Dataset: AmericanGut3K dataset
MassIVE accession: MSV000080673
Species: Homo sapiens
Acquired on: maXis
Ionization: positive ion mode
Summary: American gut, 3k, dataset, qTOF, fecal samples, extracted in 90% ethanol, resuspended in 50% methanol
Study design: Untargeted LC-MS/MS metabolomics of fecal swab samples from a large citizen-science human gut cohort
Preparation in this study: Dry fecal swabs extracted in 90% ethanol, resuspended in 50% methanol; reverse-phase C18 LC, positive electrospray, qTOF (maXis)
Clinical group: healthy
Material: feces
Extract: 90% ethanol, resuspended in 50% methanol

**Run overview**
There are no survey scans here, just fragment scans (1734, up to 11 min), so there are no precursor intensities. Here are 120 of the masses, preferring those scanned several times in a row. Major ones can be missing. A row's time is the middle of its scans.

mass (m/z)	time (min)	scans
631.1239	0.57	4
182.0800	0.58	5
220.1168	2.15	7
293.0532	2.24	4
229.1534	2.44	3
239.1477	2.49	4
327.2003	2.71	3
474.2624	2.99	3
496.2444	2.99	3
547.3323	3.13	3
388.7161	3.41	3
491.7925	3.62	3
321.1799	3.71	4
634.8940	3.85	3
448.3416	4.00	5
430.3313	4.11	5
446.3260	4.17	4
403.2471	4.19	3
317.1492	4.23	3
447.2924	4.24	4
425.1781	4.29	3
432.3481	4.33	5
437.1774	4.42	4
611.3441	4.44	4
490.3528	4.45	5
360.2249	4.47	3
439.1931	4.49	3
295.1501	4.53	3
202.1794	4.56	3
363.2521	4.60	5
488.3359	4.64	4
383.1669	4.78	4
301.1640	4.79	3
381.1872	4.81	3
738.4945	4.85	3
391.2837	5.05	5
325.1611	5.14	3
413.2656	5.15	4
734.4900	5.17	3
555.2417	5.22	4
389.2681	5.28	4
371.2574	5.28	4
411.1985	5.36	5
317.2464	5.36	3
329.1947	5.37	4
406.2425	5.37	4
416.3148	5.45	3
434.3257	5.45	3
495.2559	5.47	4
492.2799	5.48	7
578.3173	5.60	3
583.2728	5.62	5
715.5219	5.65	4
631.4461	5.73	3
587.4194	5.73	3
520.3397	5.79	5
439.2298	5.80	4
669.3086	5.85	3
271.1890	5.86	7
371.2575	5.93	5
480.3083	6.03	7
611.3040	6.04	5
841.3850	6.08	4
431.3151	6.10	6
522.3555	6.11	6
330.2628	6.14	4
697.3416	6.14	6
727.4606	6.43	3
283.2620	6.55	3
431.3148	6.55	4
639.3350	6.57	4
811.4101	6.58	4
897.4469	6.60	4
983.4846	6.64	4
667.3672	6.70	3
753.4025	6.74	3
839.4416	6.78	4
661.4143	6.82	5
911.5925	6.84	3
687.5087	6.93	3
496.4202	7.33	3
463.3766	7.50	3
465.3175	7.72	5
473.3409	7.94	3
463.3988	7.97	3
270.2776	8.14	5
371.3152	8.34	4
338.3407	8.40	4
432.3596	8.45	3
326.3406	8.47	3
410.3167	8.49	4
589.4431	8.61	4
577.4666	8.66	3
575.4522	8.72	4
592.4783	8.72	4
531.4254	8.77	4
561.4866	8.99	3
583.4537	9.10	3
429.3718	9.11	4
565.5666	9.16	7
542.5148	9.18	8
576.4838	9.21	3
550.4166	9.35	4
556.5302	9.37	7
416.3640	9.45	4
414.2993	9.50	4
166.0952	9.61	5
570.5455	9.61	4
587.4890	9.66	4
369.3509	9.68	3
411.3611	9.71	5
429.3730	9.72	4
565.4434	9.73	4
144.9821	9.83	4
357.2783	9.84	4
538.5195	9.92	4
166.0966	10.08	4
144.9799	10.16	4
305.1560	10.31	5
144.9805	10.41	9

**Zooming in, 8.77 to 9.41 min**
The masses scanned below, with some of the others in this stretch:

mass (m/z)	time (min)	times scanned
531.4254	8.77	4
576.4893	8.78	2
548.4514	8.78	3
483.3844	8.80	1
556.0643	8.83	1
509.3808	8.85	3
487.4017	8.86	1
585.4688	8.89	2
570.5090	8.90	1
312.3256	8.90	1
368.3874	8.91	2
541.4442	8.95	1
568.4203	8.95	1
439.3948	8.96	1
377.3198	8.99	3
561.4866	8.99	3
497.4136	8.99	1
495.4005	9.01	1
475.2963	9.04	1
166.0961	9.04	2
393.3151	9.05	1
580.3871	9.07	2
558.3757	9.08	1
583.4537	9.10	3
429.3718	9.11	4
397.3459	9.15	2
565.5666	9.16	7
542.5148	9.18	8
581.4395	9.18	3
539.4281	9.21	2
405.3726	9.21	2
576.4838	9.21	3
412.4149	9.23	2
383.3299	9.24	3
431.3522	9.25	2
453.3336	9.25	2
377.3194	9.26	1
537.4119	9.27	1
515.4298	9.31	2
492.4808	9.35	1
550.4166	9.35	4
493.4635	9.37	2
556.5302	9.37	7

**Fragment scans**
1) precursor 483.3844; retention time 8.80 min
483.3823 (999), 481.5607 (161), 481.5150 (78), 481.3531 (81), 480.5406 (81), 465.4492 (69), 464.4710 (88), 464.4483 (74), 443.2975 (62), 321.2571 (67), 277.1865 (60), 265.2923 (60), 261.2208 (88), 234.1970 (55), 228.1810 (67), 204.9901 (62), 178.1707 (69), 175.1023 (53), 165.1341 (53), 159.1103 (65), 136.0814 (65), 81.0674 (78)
Tentative composition C32H51O3+. A better scan would help confirm this.

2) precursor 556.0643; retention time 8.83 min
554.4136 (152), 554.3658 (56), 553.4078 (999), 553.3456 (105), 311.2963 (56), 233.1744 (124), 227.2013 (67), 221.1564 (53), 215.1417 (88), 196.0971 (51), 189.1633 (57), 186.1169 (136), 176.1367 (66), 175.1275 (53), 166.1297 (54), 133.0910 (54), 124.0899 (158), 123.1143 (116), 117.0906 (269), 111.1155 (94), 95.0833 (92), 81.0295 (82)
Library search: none. No confident formula. Small ions: 117.0906 C6H13O2+, 111.1155 C8H15+.

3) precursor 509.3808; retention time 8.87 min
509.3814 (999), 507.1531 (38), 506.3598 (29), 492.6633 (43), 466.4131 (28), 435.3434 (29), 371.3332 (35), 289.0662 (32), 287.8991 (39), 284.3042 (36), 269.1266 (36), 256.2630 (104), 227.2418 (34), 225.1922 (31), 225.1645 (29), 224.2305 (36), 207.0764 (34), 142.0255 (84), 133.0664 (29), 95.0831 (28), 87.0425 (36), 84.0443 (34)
Tentative composition C30H53O6+. A better scan would help confirm this.

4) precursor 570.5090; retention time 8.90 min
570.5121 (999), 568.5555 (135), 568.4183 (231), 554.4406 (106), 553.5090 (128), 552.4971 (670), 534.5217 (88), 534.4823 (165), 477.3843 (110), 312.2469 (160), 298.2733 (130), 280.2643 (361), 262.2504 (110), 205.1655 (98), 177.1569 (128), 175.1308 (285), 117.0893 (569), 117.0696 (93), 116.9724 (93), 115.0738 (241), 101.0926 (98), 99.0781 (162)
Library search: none. No confident formula. Losses from the precursor: H2O to 552.4971. Small ions: 117.0696 C9H9+.

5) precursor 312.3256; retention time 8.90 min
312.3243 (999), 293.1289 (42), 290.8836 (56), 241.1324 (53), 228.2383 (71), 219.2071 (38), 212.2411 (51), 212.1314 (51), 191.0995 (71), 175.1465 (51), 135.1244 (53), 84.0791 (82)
Tentative composition C20H42NO+. A better scan would help confirm this.

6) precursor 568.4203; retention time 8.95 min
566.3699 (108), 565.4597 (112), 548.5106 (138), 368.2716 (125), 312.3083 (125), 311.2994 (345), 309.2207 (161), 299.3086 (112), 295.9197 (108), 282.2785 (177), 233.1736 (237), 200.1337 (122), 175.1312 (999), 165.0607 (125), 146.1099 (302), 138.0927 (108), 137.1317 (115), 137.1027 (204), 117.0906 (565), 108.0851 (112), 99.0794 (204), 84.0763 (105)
Tentative composition C32H58NO7+.

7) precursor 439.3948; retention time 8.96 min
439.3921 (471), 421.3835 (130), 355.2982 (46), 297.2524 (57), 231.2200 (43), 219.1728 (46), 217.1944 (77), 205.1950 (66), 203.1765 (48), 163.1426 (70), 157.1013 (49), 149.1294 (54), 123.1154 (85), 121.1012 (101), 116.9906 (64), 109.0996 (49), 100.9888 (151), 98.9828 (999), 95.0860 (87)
Tentative composition C31H51O+. A better scan would help confirm this. Much of the strong signal is not assigned to this ion.

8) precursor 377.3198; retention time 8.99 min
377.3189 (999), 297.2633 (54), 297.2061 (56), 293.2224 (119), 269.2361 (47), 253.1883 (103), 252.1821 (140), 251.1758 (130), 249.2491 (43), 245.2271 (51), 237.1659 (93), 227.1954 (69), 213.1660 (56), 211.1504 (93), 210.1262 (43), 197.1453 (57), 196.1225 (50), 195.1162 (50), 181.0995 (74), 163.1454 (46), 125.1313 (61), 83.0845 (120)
The ion is C28H41+. A better scan would help confirm this.

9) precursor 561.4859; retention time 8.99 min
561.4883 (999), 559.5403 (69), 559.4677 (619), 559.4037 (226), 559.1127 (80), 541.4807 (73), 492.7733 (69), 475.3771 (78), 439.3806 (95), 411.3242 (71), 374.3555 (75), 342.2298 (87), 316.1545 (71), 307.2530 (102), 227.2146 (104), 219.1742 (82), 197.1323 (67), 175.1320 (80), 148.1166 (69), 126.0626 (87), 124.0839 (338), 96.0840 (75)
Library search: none. No confident formula.

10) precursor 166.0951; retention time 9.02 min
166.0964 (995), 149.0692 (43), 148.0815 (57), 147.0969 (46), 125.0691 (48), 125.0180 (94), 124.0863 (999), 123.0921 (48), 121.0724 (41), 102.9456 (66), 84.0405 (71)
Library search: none. Ranked ion formulas (unconfirmed): C6H13N3NaO+ 0.17.

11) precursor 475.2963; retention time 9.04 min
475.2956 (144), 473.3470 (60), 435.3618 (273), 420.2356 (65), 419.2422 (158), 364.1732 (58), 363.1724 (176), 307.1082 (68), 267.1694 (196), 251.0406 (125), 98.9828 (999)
Tentative composition C28H44O4P+. A better scan would help confirm this. Confidence 0.82.
Fragment ions:
- 475.2956 C28H44O4P+ precursor
- 307.1082 C16H20O4P+
- 267.1694 C12H28O4P+
- 98.9828 H4O4P+

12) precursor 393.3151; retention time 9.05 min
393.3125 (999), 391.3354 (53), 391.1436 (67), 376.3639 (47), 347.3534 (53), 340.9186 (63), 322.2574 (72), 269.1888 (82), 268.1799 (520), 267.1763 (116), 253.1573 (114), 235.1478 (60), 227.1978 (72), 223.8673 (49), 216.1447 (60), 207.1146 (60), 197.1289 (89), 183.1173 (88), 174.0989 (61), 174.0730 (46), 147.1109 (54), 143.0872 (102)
Tentative composition C28H41O+. A better scan would help confirm this.

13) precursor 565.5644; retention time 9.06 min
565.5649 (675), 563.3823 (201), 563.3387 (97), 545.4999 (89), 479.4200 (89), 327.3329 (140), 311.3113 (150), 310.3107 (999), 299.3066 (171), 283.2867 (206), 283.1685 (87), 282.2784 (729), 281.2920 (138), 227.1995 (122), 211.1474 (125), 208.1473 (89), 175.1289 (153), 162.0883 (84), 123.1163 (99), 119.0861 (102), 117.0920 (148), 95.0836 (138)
Tentative composition C36H73N2O2+.

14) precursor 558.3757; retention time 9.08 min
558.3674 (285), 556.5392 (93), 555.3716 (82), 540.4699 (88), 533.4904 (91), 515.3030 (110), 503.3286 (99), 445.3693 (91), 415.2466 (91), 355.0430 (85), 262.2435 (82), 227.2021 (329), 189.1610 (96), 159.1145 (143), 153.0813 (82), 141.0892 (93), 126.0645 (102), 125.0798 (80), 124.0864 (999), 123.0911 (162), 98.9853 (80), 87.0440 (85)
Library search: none. No confident formula. Small ions: 126.0645 C5H8N3O+, 123.0911 C7H11N2+, 87.0440 C4H7O2+.

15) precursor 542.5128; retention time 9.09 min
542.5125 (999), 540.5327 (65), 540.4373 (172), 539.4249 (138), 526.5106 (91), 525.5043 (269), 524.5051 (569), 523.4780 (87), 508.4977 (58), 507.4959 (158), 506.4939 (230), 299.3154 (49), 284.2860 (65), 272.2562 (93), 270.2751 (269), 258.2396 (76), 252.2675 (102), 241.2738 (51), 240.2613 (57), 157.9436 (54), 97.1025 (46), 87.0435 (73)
The ion is C33H68NO4+.

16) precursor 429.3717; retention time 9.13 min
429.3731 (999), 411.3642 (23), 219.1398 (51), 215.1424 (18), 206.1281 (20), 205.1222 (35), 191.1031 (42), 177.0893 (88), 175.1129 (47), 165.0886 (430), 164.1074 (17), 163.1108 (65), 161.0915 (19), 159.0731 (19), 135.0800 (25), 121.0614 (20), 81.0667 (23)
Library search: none. No confident formula. Small ions: 163.1108 C11H15O+, 135.0800 C9H11O+.

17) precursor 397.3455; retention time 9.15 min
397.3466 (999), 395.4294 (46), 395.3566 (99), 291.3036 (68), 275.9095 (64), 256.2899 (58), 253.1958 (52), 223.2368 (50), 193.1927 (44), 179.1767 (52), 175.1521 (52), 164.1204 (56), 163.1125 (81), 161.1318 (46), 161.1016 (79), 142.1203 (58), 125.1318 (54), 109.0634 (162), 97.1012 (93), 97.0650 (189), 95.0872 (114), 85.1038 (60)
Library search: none. No confident formula. Small ions: 161.1318 C12H17+, 125.1318 C9H17+, 97.1012 C7H13+.

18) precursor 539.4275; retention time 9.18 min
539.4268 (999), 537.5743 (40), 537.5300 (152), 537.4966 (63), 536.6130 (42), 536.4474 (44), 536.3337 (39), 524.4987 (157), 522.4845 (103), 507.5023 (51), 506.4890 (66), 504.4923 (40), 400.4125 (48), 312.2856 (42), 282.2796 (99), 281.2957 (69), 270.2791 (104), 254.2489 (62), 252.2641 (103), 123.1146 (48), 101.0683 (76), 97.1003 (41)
Tentative composition C30H60NaO6+. Another ion of the same compound would help confirm this.

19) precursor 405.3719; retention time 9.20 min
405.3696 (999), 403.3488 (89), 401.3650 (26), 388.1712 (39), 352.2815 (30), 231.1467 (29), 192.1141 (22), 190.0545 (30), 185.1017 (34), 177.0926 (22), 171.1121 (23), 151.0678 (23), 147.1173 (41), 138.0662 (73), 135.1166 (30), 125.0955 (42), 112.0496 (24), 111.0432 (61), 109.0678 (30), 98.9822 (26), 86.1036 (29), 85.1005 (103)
C27H49O2+; most likely C27H48O2 as [M+H]+. No structure assigned.

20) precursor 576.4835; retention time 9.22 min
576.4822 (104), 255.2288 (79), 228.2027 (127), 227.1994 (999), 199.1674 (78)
[M+NH4]+ of C32H62O7; a weak lead is CCCCCCCCCCCC(=O)OCCOCCOCCOCCOC(=O)CCCCCCCCCCC or something close to it. Confidence 0.66.
Fragment ions:
- 576.4822 C32H66NO7+ precursor
- 255.2288 C16H31O2+
- 227.1994 C14H27O2+
- 199.1674 C12H23O2+

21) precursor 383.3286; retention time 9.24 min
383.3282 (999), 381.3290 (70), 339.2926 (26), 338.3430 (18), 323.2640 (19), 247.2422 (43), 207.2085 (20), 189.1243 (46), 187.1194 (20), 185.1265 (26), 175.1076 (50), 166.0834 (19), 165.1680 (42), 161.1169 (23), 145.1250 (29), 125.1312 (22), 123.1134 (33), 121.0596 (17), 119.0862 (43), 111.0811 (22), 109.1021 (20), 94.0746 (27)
The ion is C27H43O+. A better scan would help confirm this.

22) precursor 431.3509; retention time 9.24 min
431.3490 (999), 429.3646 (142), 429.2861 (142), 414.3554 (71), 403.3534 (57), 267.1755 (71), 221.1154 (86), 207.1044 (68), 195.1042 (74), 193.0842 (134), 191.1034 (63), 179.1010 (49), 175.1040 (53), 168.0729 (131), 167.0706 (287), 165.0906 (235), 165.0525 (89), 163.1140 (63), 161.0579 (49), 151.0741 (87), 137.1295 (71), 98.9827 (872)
Tentative composition C28H47O3+.

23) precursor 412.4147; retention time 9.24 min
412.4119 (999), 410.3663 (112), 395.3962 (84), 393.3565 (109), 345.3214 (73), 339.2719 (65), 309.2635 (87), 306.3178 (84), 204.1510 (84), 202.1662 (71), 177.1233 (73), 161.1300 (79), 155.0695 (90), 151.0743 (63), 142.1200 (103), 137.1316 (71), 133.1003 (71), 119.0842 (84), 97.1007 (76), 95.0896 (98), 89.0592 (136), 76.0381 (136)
Tentative composition C26H54NO2+. A better scan would help confirm this.

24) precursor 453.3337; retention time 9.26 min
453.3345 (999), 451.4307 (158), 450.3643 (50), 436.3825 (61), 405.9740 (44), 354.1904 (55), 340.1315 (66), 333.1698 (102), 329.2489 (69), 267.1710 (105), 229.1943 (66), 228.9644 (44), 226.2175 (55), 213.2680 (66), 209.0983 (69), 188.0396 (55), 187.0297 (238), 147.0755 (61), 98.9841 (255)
Tentative composition C30H45O3+. A better scan would help confirm this.

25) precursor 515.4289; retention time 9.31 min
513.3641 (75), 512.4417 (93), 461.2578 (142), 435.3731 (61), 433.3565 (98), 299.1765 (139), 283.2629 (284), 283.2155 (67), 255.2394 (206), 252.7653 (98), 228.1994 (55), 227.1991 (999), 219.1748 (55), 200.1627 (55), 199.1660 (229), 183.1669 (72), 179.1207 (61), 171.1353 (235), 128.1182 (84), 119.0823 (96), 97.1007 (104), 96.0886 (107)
Tentative composition C30H59O6+.

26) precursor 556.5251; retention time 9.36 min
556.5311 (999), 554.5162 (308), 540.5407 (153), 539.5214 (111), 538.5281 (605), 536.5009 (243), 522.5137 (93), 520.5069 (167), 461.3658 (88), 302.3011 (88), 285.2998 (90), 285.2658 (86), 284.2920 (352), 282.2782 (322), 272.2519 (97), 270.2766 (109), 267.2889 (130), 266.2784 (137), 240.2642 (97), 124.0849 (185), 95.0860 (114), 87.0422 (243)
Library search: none. No confident formula.

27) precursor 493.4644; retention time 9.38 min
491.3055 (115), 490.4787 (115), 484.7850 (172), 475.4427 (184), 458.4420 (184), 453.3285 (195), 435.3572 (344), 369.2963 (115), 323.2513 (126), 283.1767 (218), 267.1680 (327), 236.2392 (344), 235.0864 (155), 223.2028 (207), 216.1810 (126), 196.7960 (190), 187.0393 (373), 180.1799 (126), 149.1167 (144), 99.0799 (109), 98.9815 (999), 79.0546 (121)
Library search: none. No confident formula. Small ions: 149.1167 C7H17O3+, 99.0799 C6H11O+.

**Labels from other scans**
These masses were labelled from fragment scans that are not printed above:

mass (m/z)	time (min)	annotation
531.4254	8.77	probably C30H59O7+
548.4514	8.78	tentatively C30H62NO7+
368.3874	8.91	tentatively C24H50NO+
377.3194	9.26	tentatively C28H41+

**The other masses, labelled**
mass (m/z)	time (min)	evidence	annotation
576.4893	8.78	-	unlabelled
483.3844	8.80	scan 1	tentatively C32H51O3+
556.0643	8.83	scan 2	unlabelled
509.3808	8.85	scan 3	tentatively C30H53O6+
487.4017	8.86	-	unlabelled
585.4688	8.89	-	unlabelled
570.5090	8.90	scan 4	unlabelled
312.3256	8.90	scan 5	tentatively C20H42NO+
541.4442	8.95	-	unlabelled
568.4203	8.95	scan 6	tentatively C32H58NO7+
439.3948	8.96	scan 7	tentatively C31H51O+ (the spectrum may be mixed)
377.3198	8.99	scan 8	probably C28H41+
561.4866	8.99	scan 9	unlabelled
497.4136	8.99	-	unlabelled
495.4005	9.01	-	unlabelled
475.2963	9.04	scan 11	tentatively C28H44O4P+
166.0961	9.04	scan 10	unlabelled
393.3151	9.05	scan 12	tentatively C28H41O+
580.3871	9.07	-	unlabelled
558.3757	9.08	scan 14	unlabelled
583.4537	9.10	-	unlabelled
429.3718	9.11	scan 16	unlabelled
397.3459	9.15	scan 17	unlabelled
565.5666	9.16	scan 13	tentatively C36H73N2O2+
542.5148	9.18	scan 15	probably C33H68NO4+
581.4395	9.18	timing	probably [M+Na]+ of the molecule that gives 576.4838 (C32H62O7), usually a lab contaminant
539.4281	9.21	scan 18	tentatively C30H60NaO6+
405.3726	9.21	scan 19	probably C27H48O2 [M+H]+
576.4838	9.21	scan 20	tentatively CCCCCCCCCCCC(=O)OCCOCCOCCOCCOC(=O)CCCCCCCCCCC or an isomer, C32H62O7 [M+NH4]+, usually a lab contaminant
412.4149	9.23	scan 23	tentatively C26H54NO2+
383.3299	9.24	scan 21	probably C27H43O+
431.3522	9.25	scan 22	tentatively C28H47O3+
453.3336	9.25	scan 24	tentatively C30H45O3+
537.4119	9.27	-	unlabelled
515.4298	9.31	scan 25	tentatively C30H59O6+
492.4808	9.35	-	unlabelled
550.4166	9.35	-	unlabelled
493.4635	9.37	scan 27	unlabelled
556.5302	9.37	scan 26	unlabelled

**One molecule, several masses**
- At 9.21 min, 2 masses probably come from one molecule, tentatively CCCCCCCCCCCC(=O)OCCOCCOCCOCCOC(=O)CCCCCCCCCCC or an isomer (C32H62O7), usually a lab contaminant: 576.4838 [M+NH4]+ and 581.4395 [M+Na]+.